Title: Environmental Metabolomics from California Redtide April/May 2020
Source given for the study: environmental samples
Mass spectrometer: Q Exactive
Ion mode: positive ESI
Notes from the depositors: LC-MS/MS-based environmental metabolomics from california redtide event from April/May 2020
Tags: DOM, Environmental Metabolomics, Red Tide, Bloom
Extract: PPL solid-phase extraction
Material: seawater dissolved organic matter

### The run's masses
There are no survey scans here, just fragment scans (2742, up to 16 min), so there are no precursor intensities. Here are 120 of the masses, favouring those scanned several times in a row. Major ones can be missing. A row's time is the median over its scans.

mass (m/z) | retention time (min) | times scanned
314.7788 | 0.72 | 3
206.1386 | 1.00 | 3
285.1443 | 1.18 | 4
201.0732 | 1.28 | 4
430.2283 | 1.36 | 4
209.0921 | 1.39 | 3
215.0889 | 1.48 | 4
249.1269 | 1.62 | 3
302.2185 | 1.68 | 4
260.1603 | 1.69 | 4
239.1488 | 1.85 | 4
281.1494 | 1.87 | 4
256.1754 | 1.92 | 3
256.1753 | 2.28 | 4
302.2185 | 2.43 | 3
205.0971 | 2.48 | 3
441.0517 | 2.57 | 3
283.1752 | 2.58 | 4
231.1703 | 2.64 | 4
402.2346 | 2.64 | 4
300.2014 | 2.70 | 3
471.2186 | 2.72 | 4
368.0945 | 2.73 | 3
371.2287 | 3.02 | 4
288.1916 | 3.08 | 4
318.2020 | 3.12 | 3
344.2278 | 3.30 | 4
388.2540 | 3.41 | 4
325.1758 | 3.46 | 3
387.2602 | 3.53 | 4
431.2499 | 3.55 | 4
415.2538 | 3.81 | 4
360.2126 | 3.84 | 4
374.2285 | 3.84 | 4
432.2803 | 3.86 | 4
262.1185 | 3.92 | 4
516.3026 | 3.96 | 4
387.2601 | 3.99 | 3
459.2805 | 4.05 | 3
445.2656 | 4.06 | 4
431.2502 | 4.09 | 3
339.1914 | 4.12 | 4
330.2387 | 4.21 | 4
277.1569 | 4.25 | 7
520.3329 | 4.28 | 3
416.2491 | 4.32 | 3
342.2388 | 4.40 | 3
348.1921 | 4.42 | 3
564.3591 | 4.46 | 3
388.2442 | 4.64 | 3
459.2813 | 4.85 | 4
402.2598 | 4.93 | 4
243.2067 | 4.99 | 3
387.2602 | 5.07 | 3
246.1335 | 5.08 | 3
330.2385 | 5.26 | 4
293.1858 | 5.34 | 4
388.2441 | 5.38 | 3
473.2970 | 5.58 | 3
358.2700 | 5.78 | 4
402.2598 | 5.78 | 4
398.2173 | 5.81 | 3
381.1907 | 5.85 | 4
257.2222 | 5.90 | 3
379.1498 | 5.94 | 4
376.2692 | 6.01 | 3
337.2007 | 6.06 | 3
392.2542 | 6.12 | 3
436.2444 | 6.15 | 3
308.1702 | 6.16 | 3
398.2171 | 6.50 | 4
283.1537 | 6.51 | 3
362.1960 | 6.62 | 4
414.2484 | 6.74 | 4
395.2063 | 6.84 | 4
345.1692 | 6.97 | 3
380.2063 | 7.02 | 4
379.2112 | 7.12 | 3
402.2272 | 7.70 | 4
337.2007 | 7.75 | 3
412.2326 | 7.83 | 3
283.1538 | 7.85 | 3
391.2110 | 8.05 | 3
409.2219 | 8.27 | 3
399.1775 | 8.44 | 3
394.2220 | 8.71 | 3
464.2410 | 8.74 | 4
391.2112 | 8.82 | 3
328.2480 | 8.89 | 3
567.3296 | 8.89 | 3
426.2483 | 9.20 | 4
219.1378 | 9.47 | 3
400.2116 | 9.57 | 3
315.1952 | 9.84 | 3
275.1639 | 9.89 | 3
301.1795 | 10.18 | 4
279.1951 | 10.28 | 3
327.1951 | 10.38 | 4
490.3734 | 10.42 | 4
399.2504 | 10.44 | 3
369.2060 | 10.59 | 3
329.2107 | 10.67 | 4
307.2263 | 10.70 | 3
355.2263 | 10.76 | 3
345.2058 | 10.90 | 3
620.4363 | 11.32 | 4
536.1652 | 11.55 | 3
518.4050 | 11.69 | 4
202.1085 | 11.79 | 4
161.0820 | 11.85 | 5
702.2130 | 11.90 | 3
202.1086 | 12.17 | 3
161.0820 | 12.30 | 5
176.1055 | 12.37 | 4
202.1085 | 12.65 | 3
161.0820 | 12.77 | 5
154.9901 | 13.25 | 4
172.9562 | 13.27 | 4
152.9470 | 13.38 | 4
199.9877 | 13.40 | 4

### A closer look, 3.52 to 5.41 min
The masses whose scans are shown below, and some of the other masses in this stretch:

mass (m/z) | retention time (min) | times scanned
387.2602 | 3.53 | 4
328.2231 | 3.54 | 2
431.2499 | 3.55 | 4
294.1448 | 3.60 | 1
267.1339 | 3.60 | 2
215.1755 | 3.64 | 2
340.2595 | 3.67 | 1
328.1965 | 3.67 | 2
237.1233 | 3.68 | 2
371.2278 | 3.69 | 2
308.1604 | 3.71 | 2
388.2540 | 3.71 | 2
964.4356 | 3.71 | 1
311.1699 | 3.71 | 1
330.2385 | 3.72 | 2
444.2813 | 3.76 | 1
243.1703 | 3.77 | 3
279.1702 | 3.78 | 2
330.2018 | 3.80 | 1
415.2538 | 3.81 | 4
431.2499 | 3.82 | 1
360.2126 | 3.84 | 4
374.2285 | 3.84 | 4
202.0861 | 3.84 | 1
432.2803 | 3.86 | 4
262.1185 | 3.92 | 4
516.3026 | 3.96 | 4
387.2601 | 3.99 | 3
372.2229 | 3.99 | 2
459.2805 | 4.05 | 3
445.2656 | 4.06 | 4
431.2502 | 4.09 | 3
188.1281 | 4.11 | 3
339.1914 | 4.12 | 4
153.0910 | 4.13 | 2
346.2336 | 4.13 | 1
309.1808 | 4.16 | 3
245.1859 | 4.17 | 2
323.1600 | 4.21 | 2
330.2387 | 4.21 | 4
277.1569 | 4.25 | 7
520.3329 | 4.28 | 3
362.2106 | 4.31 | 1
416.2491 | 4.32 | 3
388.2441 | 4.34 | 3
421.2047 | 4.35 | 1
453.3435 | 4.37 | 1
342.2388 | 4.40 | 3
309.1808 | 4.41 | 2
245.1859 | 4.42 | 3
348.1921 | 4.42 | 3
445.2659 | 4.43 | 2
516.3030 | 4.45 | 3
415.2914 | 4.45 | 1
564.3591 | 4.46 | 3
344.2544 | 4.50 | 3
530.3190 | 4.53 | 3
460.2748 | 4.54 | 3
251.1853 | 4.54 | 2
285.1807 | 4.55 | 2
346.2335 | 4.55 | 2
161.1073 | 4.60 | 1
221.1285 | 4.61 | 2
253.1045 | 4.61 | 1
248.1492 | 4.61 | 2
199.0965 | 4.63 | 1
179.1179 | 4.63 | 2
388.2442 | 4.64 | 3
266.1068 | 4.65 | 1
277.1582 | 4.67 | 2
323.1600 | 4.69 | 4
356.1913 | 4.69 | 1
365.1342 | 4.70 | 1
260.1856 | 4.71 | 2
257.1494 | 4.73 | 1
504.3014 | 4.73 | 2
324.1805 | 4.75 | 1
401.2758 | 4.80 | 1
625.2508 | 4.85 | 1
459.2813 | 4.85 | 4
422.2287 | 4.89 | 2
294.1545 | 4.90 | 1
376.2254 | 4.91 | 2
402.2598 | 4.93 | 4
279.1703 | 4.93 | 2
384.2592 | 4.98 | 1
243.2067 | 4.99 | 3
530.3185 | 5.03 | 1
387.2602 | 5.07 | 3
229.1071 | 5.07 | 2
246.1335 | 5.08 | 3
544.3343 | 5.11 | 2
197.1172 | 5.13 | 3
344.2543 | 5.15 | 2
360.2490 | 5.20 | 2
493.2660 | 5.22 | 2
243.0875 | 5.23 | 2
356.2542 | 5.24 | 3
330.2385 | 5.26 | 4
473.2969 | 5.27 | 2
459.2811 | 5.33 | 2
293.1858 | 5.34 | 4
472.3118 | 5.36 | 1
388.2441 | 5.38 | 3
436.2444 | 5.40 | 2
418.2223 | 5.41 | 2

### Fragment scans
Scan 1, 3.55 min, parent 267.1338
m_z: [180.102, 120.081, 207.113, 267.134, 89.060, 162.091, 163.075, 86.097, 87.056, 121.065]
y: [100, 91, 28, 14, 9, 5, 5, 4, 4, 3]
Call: Level 3: related to the [M+H]+ ion of 3-hydroxypentanoyl phenylalanine, CCC(O)CC(=O)NC(Cc1ccccc1)C(=O)O, with +N -CH (+0.9952 Da). That gives C13H18N2O4 ([M+H]+). Treat the relationship as a lead only.
Peak assignments:
267.134: C13H19N2O4+ (precursor)
207.113: C11H15N2O2+ loss of C2H4O2
180.102: C10H14NO2+ loss of C3H5NO2
163.075: C10H11O2+
121.065: C8H9O+
120.081: C8H10N+

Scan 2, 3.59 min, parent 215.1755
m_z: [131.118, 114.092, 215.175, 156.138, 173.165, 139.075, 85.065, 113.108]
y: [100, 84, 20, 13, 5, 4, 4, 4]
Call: C11H23N2O2+; most likely C11H22N2O2 as [M+H]+. No structure assigned. (p = 0.99).
Peak assignments:
215.175: C11H23N2O2+ (precursor)
173.165: C9H21N2O+ loss of C2H2O
156.138: C9H18NO+ loss of C2H5NO
131.118: C6H15N2O+ loss of C5H8O
114.092: C6H12NO+

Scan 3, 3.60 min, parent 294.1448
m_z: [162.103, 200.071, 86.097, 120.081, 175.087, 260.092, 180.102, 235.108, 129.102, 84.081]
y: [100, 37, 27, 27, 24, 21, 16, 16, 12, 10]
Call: C14H20N3O4+; most likely C14H19N3O4 as [M+H]+. No structure assigned. (p = 0.97). Likely class: Carboxylic acids and derivatives.
Peak assignments:
235.108: C12H15N2O3+ loss of C2H5NO
200.071: C12H10NO2+
180.102: C10H14NO2+
175.087: C10H11N2O+
162.103: C9H12N3+
129.102: C6H13N2O+
120.081: C8H10N+
86.097: C5H12N+
84.081: C5H10N+
Possible structures for C14H19N3O4 [M+H]+ (probability):
0.21 COC(=O)C(Cc1ccccc1)NC(=O)C(N)CC(N)=O (in silico)
0.04 methyl 2,4,6-triamino-2-benzyl-3,6-dioxohexanoate, COC(=O)C(N)(Cc1ccccc1)C(=O)C(N)CC(N)=O
0.75 something else

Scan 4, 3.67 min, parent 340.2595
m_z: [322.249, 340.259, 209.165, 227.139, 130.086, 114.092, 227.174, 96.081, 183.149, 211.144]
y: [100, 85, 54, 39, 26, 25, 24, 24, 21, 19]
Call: The ion is C18H34N3O3+. (p = 0.99).
Peak assignments:
340.259: C18H34N3O3+ (precursor)
322.249: C18H32N3O2+ loss of H2O
227.139: C11H19N2O3+
211.144: C11H19N2O2+
209.165: C12H21N2O+
183.149: C10H19N2O+
130.086: C6H12NO2+
114.092: C6H12NO+
96.081: C6H10N+

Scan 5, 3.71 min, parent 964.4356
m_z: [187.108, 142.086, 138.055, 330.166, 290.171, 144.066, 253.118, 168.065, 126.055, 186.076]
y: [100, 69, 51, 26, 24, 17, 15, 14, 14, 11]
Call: C40H66N7O20+; most likely C40H65N7O20 as [M+H]+. No structure assigned. (p = 0.91).
Peak assignments:
330.166: C14H24N3O6+
290.171: C12H24N3O5+
253.118: C12H17N2O4+
187.108: C8H15N2O3+
186.076: C8H12NO4+
168.065: C8H10NO3+
144.066: C6H10NO3+
142.086: C7H12NO2+
138.055: C7H8NO2+
126.055: C6H8NO2+

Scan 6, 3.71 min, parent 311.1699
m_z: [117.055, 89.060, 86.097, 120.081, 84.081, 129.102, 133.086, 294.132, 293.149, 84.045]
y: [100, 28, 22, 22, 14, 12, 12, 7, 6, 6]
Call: Fragments with one fitting formula: 129.102 C6H13N2O+, 120.081 C8H10N+, 117.055 C5H9O3+, 89.060 C4H9O2+, 86.097 C5H12N+, 84.081 C5H10N+, 84.045 C4H6NO+. Often a marker: 120.081 (phenylalanine immonium), 89.060 (polyethylene glycol unit), 86.097 (leucine or isoleucine immonium); isomers are possible. Formula: undetermined. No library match.

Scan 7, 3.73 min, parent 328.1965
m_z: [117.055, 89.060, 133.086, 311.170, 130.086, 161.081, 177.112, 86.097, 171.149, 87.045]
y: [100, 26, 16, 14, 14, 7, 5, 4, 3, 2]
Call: The ion is C13H30NO8+. (p = 0.99). Likely class: Carboxylic acids and derivatives.
Peak assignments:
311.170: C13H27O8+ loss of NH3
177.112: C8H17O4+
161.081: C7H13O4+
117.055: C5H9O3+
89.060: C4H9O2+

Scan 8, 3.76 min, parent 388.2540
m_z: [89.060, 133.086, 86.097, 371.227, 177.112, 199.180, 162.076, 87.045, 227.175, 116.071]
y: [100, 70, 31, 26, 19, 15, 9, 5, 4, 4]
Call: The ion is C16H38NO9+. (p = 0.99). Likely class: Organooxygen compounds.
Peak assignments:
371.227: C16H35O9+ loss of NH3
177.112: C8H17O4+
162.076: C6H12NO4+
89.060: C4H9O2+
87.045: C4H7O2+

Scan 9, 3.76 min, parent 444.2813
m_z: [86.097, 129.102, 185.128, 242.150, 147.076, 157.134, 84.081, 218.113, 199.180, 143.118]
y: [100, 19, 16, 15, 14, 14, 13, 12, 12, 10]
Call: C20H38N5O6+; most likely C20H37N5O6 as [M+H]+. No structure assigned. (p = 0.90).
Peak assignments:
242.150: C11H20N3O3+
218.113: C8H16N3O4+
199.180: C11H23N2O+
185.128: C9H17N2O2+
157.134: C8H17N2O+
147.076: C5H11N2O3+
143.118: C7H15N2O+
129.102: C6H13N2O+
86.097: C5H12N+
84.081: C5H10N+

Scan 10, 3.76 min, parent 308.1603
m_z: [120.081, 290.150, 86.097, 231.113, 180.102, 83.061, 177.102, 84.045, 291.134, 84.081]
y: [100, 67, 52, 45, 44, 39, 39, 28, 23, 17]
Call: C15H22N3O4+; most likely C15H21N3O4 as [M+H]+. No structure assigned. (p = 0.99). Likely class: Carboxylic acids and derivatives.
Peak assignments:
291.134: C15H19N2O4+ loss of NH3
290.150: C15H20N3O3+ loss of H2O
231.113: C13H15N2O2+ loss of C2H7NO2
180.102: C10H14NO2+
177.102: C10H13N2O+
120.081: C8H10N+
86.097: C5H12N+
84.081: C5H10N+
84.045: C4H6NO+
83.061: C4H7N2+
Possible structures for C15H21N3O4 [M+H]+ (probability):
0.21 COC(=O)C(Cc1ccccc1)NC(=O)C(N)CCC(N)=O (in silico)
0.79 something else

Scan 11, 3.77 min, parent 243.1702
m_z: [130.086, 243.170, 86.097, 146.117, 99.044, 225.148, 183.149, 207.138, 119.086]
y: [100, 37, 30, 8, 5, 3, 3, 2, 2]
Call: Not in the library, but it fragments like Leucylproline (CC(C)CC(N)C(=O)N1CCCC1C(=O)O) offset by +14.0157 = +CH2. That gives C12H22N2O3 ([M+H]+). The link is tentative.
Peak assignments:
243.170: C12H23N2O3+ (precursor)
146.117: C7H16NO2+ loss of C5H7NO
130.086: C6H12NO2+
119.086: C9H11+
86.097: C5H12N+

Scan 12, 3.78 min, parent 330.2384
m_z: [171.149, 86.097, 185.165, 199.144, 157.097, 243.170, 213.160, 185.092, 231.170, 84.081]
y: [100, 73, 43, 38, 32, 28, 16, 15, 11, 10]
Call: C16H32N3O4+; most likely C16H31N3O4 as [M+H]+. No structure assigned. (p = 0.94).
Peak assignments:
243.170: C12H23N2O3+ loss of C4H9NO
231.170: C11H23N2O3+ loss of C5H9NO
213.160: C11H21N2O2+
199.144: C10H19N2O2+
185.165: C10H21N2O+
185.092: C8H13N2O3+
171.149: C9H19N2O+
157.097: C7H13N2O2+
86.097: C5H12N+
84.081: C5H10N+
Possible structures for C16H31N3O4 [M+H]+ (probability):
0.08 Leu-Val-Val, CC(C)CC(N)C(=O)NC(C(=O)NC(C(=O)O)C(C)C)C(C)C
0.04 Ile-Val-Val, CCC(C)C(N)C(=O)NC(C(=O)NC(C(=O)O)C(C)C)C(C)C
0.88 something else

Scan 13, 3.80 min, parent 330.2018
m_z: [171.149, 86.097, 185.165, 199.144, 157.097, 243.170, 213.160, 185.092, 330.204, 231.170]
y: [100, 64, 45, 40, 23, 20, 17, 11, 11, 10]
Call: C15H28N3O5+; most likely C15H27N3O5 as [M+H]+. No structure assigned. (p = 0.99).
Peak assignments:
330.204: C15H28N3O5+ (precursor)
243.170: C12H23N2O3+ loss of C3H5NO2
231.170: C11H23N2O3+ loss of C4H5NO2
213.160: C11H21N2O2+
199.144: C10H19N2O2+
185.165: C10H21N2O+
185.092: C8H13N2O3+
171.149: C9H19N2O+
157.097: C7H13N2O2+
86.097: C5H12N+

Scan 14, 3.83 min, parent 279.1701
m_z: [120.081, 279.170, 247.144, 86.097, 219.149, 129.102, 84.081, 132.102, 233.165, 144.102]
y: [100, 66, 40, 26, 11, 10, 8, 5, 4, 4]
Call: The ion is C15H23N2O3+. (p = 1.00). Likely class: Carboxylic acids and derivatives.
Peak assignments:
279.170: C15H23N2O3+ (precursor)
247.144: C14H19N2O2+ loss of CH4O
233.165: C14H21N2O+ loss of CH2O2
219.149: C13H19N2O+ loss of C2H4O2
132.102: C6H14NO2+
129.102: C6H13N2O+
120.081: C8H10N+
86.097: C5H12N+
84.081: C5H10N+

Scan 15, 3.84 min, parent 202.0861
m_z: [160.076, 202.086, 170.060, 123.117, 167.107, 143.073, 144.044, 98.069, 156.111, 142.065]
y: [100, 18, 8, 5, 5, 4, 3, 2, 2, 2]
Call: The ion is C12H12NO2+. (p = 0.99).
Peak assignments:
202.086: C12H12NO2+ (precursor)
170.060: C11H8NO+ loss of CH4O
160.076: C10H10NO+ loss of C2H2O

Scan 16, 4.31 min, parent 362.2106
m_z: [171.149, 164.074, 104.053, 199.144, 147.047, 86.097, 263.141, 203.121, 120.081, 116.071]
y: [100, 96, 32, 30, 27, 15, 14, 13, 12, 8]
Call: C16H32N3O4S+; most likely C16H31N3O4S as [M+H]+. No structure assigned. (p = 0.99).
Peak assignments:
203.121: C9H19N2OS+
199.144: C10H19N2O2+
171.149: C9H19N2O+
164.074: C6H14NO2S+
147.047: C6H11O2S+
120.081: C8H10N+
116.071: C5H10NO2+
104.053: C4H10NS+
86.097: C5H12N+

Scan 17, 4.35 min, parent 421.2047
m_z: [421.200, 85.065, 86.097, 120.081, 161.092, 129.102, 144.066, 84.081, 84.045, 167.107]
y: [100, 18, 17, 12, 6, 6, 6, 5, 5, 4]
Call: Fragments with one fitting formula: 161.092 C6H13N2O3+, 144.066 C6H10NO3+, 129.102 C6H13N2O+, 120.081 C8H10N+, 86.097 C5H12N+, 85.065 C5H9O+, 84.081 C5H10N+, 84.045 C4H6NO+. Often a marker: 120.081 (phenylalanine immonium), 86.097 (leucine or isoleucine immonium), 84.081 (lysine or pipecolate immonium); isomers are possible. Formula: undetermined. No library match.

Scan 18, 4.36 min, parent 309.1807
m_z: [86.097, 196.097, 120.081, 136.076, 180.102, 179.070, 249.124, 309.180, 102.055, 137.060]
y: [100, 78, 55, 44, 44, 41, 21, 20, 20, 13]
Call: C16H25N2O4+; most likely C16H24N2O4 as [M+H]+. No structure assigned. (p = 0.94). Likely class: Carboxylic acids and derivatives.
Peak assignments:
309.180: C16H25N2O4+ (precursor)
249.124: C13H17N2O3+ loss of C3H8O
196.097: C10H14NO3+
180.102: C10H14NO2+
179.070: C10H11O3+
137.060: C8H9O2+
136.076: C8H10NO+
120.081: C8H10N+
102.055: C4H8NO2+
86.097: C5H12N+

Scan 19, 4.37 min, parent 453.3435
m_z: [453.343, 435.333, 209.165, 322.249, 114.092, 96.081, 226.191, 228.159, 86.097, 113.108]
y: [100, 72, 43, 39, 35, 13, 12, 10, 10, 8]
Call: The ion is C24H45N4O4+. (p = 0.99). Likely class: Lactams.
Peak assignments:
453.343: C24H45N4O4+ (precursor)
435.333: C24H43N4O3+ loss of H2O
322.249: C18H32N3O2+
228.159: C12H22NO3+
226.191: C12H24N3O+
209.165: C12H21N2O+
114.092: C6H12NO+
113.108: C6H13N2+
96.081: C6H10N+
86.097: C5H12N+

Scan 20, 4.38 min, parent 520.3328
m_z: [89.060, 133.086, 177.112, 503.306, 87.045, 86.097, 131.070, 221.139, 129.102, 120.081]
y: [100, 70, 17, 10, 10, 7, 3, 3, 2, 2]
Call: The ion is C22H50NO12+. (p = 0.98). Likely class: Organooxygen compounds.
Peak assignments:
503.306: C22H47O12+ loss of NH3
177.112: C8H17O4+
89.060: C4H9O2+
87.045: C4H7O2+

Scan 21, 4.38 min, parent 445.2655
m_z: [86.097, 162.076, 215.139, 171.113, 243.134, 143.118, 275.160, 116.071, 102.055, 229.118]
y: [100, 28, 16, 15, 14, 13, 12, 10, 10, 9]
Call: C20H37N4O7+; most likely C20H36N4O7 as [M+H]+. No structure assigned. (p = 0.91).
Peak assignments:
275.160: C12H23N2O5+
243.134: C11H19N2O4+
229.118: C10H17N2O4+
215.139: C10H19N2O3+
171.113: C8H15N2O2+
162.076: C6H12NO4+
143.118: C7H15N2O+
116.071: C5H10NO2+
102.055: C4H8NO2+
86.097: C5H12N+

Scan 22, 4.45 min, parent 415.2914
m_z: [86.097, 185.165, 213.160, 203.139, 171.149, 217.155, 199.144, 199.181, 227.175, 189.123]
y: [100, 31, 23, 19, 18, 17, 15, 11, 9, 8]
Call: C20H39N4O5+; most likely C20H38N4O5 as [M+H]+. No structure assigned. (p = 0.96).
Peak assignments:
227.175: C12H23N2O2+
217.155: C10H21N2O3+
213.160: C11H21N2O2+
203.139: C9H19N2O3+
199.181: C11H23N2O+
199.144: C10H19N2O2+
189.123: C8H17N2O3+
185.165: C10H21N2O+
171.149: C9H19N2O+
86.097: C5H12N+

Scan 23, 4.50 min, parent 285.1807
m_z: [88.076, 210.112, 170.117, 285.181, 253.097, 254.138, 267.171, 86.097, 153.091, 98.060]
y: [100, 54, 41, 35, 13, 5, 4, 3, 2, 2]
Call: Ion formula probably C14H25N2O4+. (p = 0.82).
Peak assignments:
285.181: C14H25N2O4+ (precursor)
254.138: C13H20NO4+ loss of CH5N
210.112: C11H16NO3+ loss of C3H9NO
170.117: C9H16NO2+
88.076: C4H10NO+

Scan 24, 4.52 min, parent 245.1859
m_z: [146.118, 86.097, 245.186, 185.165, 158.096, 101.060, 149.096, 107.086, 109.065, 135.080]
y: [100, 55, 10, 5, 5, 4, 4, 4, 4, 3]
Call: C12H25N2O3+; most likely C12H24N2O3 as [M+H]+. No structure assigned. (p = 0.95). Likely class: Carboxylic acids and derivatives.
Peak assignments:
245.186: C12H25N2O3+ (precursor)
185.165: C10H21N2O+ loss of C2H4O2
146.118: C7H16NO2+ loss of C5H9NO
107.086: C8H11+
101.060: C5H9O2+
86.097: C5H12N+
Possible structures for C12H24N2O3 [M+H]+ (probability):
0.12 COC(=O)C(CC(C)C)NC(=O)C(N)C(C)C
0.88 something else

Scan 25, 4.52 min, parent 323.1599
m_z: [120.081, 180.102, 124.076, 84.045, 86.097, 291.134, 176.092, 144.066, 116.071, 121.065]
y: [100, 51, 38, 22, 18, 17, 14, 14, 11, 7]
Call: C16H23N2O5+; most likely C16H22N2O5 as [M+H]+. No structure assigned. (p = 0.95). Likely class: Carboxylic acids and derivatives.
Peak assignments:
291.134: C15H19N2O4+ loss of CH4O
180.102: C10H14NO2+
176.092: C7H14NO4+
144.066: C6H10NO3+
124.076: C7H10NO+
121.065: C8H9O+
120.081: C8H10N+
116.071: C5H10NO2+
86.097: C5H12N+
84.045: C4H6NO+
Possible structures for C16H22N2O5 [M+H]+ (probability):
0.19 COC(=O)C(N)CCC(=O)NC(Cc1ccccc1)C(=O)OC (in silico)
0.81 something else

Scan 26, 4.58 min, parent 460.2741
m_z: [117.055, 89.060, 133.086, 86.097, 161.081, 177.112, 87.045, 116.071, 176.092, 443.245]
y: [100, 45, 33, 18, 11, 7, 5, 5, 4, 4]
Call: C19H42NO11+; most likely C19H38O11 as [M+NH4]+. No structure assigned. (p = 1.00). Likely class: Carboxylic acids and derivatives.
Peak assignments:
177.112: C8H17O4+
176.092: C7H14NO4+
161.081: C7H13O4+
117.055: C5H9O3+
89.060: C4H9O2+
87.045: C4H7O2+
Possible structures for C19H38O11 [M+NH4]+ (probability):
0.32 COC(=O)COCCOCCOCCOCCOCCOCCOCCOCCO
0.16 O=C(O)CCOCCOCCOCCOCCOCCOCCOCCOCCO
0.52 something else

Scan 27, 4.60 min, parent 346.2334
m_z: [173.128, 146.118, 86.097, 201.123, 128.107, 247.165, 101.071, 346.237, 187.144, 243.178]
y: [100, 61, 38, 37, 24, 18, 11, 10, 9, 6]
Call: C16H32N3O5+; most likely C16H31N3O5 as [M+H]+. No structure assigned. (p = 0.94).
Peak assignments:
346.237: C16H32N3O5+ (precursor)
247.165: C11H23N2O4+ loss of C5H9NO
201.123: C9H17N2O3+
187.144: C9H19N2O2+
173.128: C8H17N2O2+
146.118: C7H16NO2+
128.107: C7H14NO+
101.071: C4H9N2O+
86.097: C5H12N+

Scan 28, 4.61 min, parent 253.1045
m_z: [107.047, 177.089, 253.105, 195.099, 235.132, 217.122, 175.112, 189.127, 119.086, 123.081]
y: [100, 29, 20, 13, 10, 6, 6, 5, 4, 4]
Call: The ion is C11H18NaO5+. Another ion of the same compound would help confirm this. (p = 0.97).
Peak assignments:
253.105: C11H18NaO5+ (precursor)
195.099: C9H16NaO3+ loss of C2H2O2
177.089: C9H14NaO2+ loss of C2H4O3
119.086: C9H11+
107.047: C5H8NaO+

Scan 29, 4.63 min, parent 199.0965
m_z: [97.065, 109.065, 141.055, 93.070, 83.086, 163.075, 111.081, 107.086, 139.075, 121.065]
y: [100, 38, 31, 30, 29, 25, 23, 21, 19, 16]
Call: The ion is C10H15O4+. (p = 1.00).
Peak assignments:
163.075: C10H11O2+ loss of 2 H2O
141.055: C7H9O3+ loss of C3H6O
139.075: C8H11O2+ loss of C2H4O2
121.065: C8H9O+ loss of C2H6O3
111.081: C7H11O+ loss of C3H4O3
109.065: C7H9O+ loss of C3H6O3
107.086: C8H11+ loss of C2H4O4
97.065: C6H9O+
93.070: C7H9+
83.086: C6H11+

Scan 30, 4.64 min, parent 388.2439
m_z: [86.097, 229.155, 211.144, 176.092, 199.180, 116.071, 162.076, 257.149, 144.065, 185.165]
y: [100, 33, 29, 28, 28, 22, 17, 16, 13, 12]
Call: C18H34N3O6+; most likely C18H33N3O6 as [M+H]+. No structure assigned. (p = 1.00).
Peak assignments:
257.149: C12H21N2O4+
229.155: C11H21N2O3+
211.144: C11H19N2O2+
199.180: C11H23N2O+
185.165: C10H21N2O+
176.092: C7H14NO4+
162.076: C6H12NO4+
144.065: C6H10NO3+
116.071: C5H10NO2+
86.097: C5H12N+

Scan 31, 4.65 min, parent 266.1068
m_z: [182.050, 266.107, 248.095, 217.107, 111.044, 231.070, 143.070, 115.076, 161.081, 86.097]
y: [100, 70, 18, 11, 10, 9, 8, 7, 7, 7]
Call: Tentatively CSc1nc(NCC=C(C)CO)c2[nH]cnc2n1 (C11H15N5OS, [M+H]+). (p = 0.52).
Peak assignments:
266.107: C11H16N5OS+ (precursor)
231.070: C11H11N4S+ loss of H2O + NH3
182.050: C6H8N5S+ loss of C5H8O
86.097: C5H12N+
Possible structures for C11H15N5OS [M+H]+ (probability):
0.52 CSc1nc(NCC=C(C)CO)c2[nH]cnc2n1
0.48 something else

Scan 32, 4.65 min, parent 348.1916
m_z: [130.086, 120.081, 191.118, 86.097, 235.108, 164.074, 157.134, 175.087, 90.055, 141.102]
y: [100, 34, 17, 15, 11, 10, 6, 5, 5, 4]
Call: C18H26N3O4+; most likely C18H25N3O4 as [M+H]+. No structure assigned. (p = 0.73).
Peak assignments:
235.108: C12H15N2O3+
191.118: C11H15N2O+
175.087: C10H11N2O+
157.134: C8H17N2O+
141.102: C7H13N2O+
130.086: C6H12NO2+
120.081: C8H10N+
90.055: C3H8NO2+
86.097: C5H12N+

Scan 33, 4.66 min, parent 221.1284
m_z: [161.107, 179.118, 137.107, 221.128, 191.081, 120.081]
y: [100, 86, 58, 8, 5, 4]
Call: C12H17N2O2+; most likely C12H16N2O2 as [M+H]+. No structure assigned. (p = 1.00). Likely class: Benzene and substituted derivatives.
Peak assignments:
221.128: C12H17N2O2+ (precursor)
191.081: C10H11N2O2+ loss of C2H6
179.118: C10H15N2O+ loss of C2H2O
161.107: C10H13N2+ loss of C2H4O2
137.107: C8H13N2+ loss of C4H4O2

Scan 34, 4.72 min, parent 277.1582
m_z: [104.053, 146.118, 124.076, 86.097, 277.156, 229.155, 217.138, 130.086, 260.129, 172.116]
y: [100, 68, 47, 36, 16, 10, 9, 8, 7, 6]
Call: C12H25N2O3S+; most likely C12H24N2O3S as [M+H]+. No structure assigned. (p = 0.94). Likely class: Carboxylic acids and derivatives.
Peak assignments:
277.156: C12H25N2O3S+ (precursor)
229.155: C11H21N2O3+ loss of CH4S
217.138: C10H21N2OS+ loss of C2H4O2
172.116: C9H18NS+
146.118: C7H16NO2+
130.086: C6H12NO2+
124.076: C7H10NO+
104.053: C4H10NS+
86.097: C5H12N+

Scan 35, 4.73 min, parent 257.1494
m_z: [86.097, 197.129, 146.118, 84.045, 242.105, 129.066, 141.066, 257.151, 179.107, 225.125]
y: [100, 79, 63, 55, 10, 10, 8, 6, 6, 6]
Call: C12H21N2O4+; most likely C12H20N2O4 as [M+H]+. No structure assigned. (p = 0.81). Likely class: Carboxylic acids and derivatives.
Peak assignments:
257.151: C12H21N2O4+ (precursor)
197.129: C10H17N2O2+ loss of C2H4O2
179.107: C11H15O2+ loss of CH6N2O2
146.118: C7H16NO2+
141.066: C6H9N2O2+
129.066: C5H9N2O2+
86.097: C5H12N+
84.045: C4H6NO+

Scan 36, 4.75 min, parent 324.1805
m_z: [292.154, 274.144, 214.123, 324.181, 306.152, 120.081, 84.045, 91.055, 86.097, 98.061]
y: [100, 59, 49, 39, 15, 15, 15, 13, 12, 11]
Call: Ion formula probably C17H26NO5+. (p = 0.72).
Peak assignments:
324.181: C17H26NO5+ (precursor)
292.154: C16H22NO4+ loss of CH4O
274.144: C16H20NO3+
214.123: C14H16NO+
120.081: C8H10N+
98.061: C5H8NO+
91.055: C7H7+
86.097: C5H12N+
84.045: C4H6NO+

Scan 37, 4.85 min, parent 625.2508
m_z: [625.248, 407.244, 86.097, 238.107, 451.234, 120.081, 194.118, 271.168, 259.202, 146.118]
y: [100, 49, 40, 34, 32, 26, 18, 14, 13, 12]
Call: Fragments with one fitting formula: 120.081 C8H10N+, 86.097 C5H12N+. Often a marker: 120.081 (phenylalanine immonium), 86.097 (leucine or isoleucine immonium); isomers are possible. Formula: undetermined. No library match.

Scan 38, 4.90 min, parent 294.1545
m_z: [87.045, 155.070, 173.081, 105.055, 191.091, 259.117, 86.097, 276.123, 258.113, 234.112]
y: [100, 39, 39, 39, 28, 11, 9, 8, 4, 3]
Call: The ion is C12H24NO7+. (p = 1.00). Likely class: Carboxylic acids and derivatives.
Peak assignments:
259.117: C12H19O6+ loss of H2O + NH3
191.091: C8H15O5+
173.081: C8H13O4+
155.070: C8H11O3+
105.055: C4H9O3+
87.045: C4H7O2+

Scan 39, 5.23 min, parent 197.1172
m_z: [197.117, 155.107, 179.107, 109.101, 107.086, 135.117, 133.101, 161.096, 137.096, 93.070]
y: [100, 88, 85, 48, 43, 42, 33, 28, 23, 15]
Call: Tentatively Loliolide, CC1(C)CC(O)CC2(C)OC(=O)C=C12 (C11H16O3, [M+H]+). (p = 0.54).
Peak assignments:
197.117: C11H17O3+ (precursor)
179.107: C11H15O2+ loss of H2O
161.096: C11H13O+ loss of 2 H2O
155.107: C9H15O2+ loss of C2H2O
137.096: C9H13O+ loss of C2H4O2
135.117: C10H15+ loss of CH2O3
109.101: C8H13+ loss of C3H4O3
107.086: C8H11+ loss of C3H6O3
93.070: C7H9+
Possible structures for C11H16O3 [M+H]+ (probability):
0.54 Loliolide, CC1(C)CC(O)CC2(C)OC(=O)C=C12
0.03 2-acetyl-4,4,6-trimethylcyclohexane-1,3-dione, CC(=O)C1C(=O)C(C)CC(C)(C)C1=O
0.43 something else

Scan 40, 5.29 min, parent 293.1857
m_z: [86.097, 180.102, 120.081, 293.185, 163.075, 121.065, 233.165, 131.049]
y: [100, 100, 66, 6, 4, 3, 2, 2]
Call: Likely COC(=O)C(Cc1ccccc1)NC(=O)C(N)CC(C)C or a close isomer (C16H24N2O3, [M+H]+). (p = 0.70). Likely class: Carboxylic acids and derivatives.
Peak assignments:
293.185: C16H25N2O3+ (precursor)
180.102: C10H14NO2+
163.075: C10H11O2+
120.081: C8H10N+
86.097: C5H12N+

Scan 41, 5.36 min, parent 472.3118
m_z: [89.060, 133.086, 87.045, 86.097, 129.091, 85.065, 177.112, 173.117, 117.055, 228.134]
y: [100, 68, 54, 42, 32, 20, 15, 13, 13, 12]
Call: C22H42N5O6+; most likely C22H41N5O6 as [M+H]+. No structure assigned. A better scan would help confirm this. (p = 0.79).
Peak assignments:
228.134: C10H18N3O3+
173.117: C9H17O3+
129.091: C7H13O2+
117.055: C5H9O3+
87.045: C4H7O2+
86.097: C5H12N+
85.065: C5H9O+

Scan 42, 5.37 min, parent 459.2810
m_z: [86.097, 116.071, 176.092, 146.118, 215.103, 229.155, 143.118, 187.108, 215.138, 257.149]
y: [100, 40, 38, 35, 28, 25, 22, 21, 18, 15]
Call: Ion formula probably C21H39N4O7+. (p = 0.55).
Peak assignments:
257.149: C12H21N2O4+
229.155: C11H21N2O3+
215.138: C10H19N2O3+
215.103: C9H15N2O4+
187.108: C8H15N2O3+
176.092: C7H14NO4+
146.118: C7H16NO2+
143.118: C7H15N2O+
116.071: C5H10NO2+
86.097: C5H12N+

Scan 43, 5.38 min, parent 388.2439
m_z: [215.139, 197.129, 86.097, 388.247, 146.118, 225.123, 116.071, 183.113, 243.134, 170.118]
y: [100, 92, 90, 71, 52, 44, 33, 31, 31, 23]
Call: Tentative formulas, best first: C18H34N3O6+ 0.89. Top candidate: [M+H]+ of C18H33N3O6. If C18H34N3O6+: fragments: 243.134 C11H19N2O4+, 225.123 C11H17N2O3+, 215.139 C10H19N2O3+, 197.129 C10H17N2O2+, 183.113 C9H15N2O2+, 170.118 C9H16NO2+, 146.118 C7H16NO2+, 116.071 C5H10NO2+, 86.097 C5H12N+. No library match.

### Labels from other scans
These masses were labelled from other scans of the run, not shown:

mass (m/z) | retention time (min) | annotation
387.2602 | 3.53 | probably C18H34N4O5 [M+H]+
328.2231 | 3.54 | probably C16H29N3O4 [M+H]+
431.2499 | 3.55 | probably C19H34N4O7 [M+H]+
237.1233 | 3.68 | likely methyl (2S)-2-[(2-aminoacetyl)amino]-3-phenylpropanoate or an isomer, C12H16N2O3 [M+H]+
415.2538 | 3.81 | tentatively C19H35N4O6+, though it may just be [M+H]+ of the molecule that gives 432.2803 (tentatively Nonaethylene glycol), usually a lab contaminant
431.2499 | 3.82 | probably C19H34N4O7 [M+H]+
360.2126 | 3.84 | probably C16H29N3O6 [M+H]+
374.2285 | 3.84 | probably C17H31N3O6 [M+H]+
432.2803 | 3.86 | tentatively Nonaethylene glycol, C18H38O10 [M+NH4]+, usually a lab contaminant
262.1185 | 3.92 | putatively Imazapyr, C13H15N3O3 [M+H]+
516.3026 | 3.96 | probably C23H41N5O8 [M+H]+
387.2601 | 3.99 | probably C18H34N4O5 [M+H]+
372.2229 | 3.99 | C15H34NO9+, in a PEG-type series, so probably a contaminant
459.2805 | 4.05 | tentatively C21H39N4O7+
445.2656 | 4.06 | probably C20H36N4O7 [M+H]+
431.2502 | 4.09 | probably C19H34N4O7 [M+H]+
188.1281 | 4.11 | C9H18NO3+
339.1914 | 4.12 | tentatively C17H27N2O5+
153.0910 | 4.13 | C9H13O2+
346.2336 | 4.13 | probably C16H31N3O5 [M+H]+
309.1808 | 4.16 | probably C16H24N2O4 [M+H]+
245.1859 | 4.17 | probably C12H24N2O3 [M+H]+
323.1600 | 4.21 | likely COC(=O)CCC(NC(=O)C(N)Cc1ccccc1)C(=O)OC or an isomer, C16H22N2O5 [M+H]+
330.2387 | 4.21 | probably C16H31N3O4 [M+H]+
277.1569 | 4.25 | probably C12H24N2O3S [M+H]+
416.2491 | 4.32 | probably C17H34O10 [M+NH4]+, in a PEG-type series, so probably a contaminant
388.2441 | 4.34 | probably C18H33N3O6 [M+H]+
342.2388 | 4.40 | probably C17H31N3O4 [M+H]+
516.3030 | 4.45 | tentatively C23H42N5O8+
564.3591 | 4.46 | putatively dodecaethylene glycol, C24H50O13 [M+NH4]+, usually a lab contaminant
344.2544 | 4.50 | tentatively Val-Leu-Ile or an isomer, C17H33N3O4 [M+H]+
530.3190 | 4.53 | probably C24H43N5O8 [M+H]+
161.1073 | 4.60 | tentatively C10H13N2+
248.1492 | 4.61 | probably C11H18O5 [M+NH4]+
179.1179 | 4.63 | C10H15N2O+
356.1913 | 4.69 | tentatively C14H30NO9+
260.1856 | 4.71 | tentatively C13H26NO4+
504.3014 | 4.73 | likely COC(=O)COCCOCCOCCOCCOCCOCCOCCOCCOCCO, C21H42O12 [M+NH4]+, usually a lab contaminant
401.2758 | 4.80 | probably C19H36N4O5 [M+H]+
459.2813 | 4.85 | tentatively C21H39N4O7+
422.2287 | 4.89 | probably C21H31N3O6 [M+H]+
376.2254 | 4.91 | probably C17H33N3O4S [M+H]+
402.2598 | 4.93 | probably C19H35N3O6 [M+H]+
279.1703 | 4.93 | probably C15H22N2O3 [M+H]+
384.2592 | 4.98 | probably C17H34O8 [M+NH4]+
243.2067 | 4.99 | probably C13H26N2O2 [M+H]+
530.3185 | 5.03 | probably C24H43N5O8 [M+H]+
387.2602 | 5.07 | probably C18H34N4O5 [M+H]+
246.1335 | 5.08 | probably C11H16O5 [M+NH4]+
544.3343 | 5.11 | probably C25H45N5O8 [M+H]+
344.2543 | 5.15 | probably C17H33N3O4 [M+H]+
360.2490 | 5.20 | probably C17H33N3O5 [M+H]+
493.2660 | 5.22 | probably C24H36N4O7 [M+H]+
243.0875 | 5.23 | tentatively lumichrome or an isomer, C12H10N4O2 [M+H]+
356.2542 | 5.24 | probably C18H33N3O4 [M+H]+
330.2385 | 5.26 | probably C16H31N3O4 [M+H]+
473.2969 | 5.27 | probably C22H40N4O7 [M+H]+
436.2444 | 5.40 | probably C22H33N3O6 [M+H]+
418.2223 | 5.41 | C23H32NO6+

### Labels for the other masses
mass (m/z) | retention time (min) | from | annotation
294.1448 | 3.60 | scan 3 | probably C14H19N3O4 [M+H]+
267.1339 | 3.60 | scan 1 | probably C13H18N2O4 [M+H]+
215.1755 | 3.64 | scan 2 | probably C11H22N2O2 [M+H]+
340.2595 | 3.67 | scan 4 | C18H34N3O3+
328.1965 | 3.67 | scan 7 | C13H30NO8+, in a PEG-type series, so probably a contaminant
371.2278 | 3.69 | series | probably an ethoxylated polymer, one of a series with steps of C2H4O
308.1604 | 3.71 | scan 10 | probably C15H21N3O4 [M+H]+
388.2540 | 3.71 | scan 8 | C16H38NO9+, in a PEG-type series, so probably a contaminant
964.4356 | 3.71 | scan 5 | probably C40H65N7O20 [M+H]+
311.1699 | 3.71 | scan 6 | no label
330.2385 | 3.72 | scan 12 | probably C16H31N3O4 [M+H]+
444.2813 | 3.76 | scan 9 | probably C20H37N5O6 [M+H]+
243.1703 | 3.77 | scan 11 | probably C12H22N2O3 [M+H]+
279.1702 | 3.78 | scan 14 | C15H23N2O3+
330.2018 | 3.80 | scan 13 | probably C15H27N3O5 [M+H]+
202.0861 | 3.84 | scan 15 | C12H12NO2+
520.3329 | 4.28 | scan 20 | C22H50NO12+, in a PEG-type series, so probably a contaminant
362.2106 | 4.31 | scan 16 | probably C16H31N3O4S [M+H]+
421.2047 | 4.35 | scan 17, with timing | probably [M+Na]+ of the molecule that gives 416.2491 (C17H34O10), in a PEG-type series, so probably a contaminant
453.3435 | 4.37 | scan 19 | C24H45N4O4+
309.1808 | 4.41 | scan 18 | probably C16H24N2O4 [M+H]+
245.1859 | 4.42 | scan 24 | probably C12H24N2O3 [M+H]+
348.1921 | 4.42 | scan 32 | probably C18H25N3O4 [M+H]+
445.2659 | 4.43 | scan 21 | probably C20H36N4O7 [M+H]+
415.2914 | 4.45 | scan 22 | probably C20H38N4O5 [M+H]+
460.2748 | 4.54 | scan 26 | probably C19H38O11 [M+NH4]+, in a PEG-type series, so probably a contaminant
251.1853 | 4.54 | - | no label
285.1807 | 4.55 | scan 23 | tentatively C14H25N2O4+
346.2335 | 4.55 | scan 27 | probably C16H31N3O5 [M+H]+
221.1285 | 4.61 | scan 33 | probably C12H16N2O2 [M+H]+
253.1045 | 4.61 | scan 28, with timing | probably [M+Na]+ of the molecule that gives 248.1492 (C11H18O5)
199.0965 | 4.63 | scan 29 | C10H15O4+
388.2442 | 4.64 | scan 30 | probably C18H33N3O6 [M+H]+
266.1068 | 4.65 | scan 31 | tentatively CSc1nc(NCC=C(C)CO)c2[nH]cnc2n1, C11H15N5OS [M+H]+
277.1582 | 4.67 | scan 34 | probably C12H24N2O3S [M+H]+
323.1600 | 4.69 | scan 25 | probably C16H22N2O5 [M+H]+
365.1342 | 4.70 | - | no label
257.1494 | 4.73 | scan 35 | probably C12H20N2O4 [M+H]+
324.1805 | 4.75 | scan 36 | tentatively C17H26NO5+
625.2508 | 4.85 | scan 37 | no label
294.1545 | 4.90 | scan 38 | C12H24NO7+
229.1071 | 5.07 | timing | probably [M+H]+ of the molecule that gives 246.1335 (C11H16O5)
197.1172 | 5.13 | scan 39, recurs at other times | tentatively Loliolide, C11H16O3 [M+H]+ (perhaps background, or a peak's tail)
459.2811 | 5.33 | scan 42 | tentatively C21H39N4O7+
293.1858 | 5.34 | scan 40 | likely COC(=O)C(Cc1ccccc1)NC(=O)C(N)CC(C)C or an isomer, C16H24N2O3 [M+H]+
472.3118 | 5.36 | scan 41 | probably C22H41N5O6 [M+H]+
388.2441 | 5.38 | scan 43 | no label

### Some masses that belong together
- At 4.32 min, 2 masses probably come from one molecule, C17H34O10, in a PEG-type series, so probably a contaminant: 416.2491 [M+NH4]+ and 421.2047 [M+Na]+.
- At 4.61 min, 2 masses probably come from one molecule, C11H18O5: 248.1492 [M+NH4]+ and 253.1045 [M+Na]+.
- At 5.08 min, 2 masses probably come from one molecule, C11H16O5: 246.1335 [M+NH4]+ and 229.1071 [M+H]+.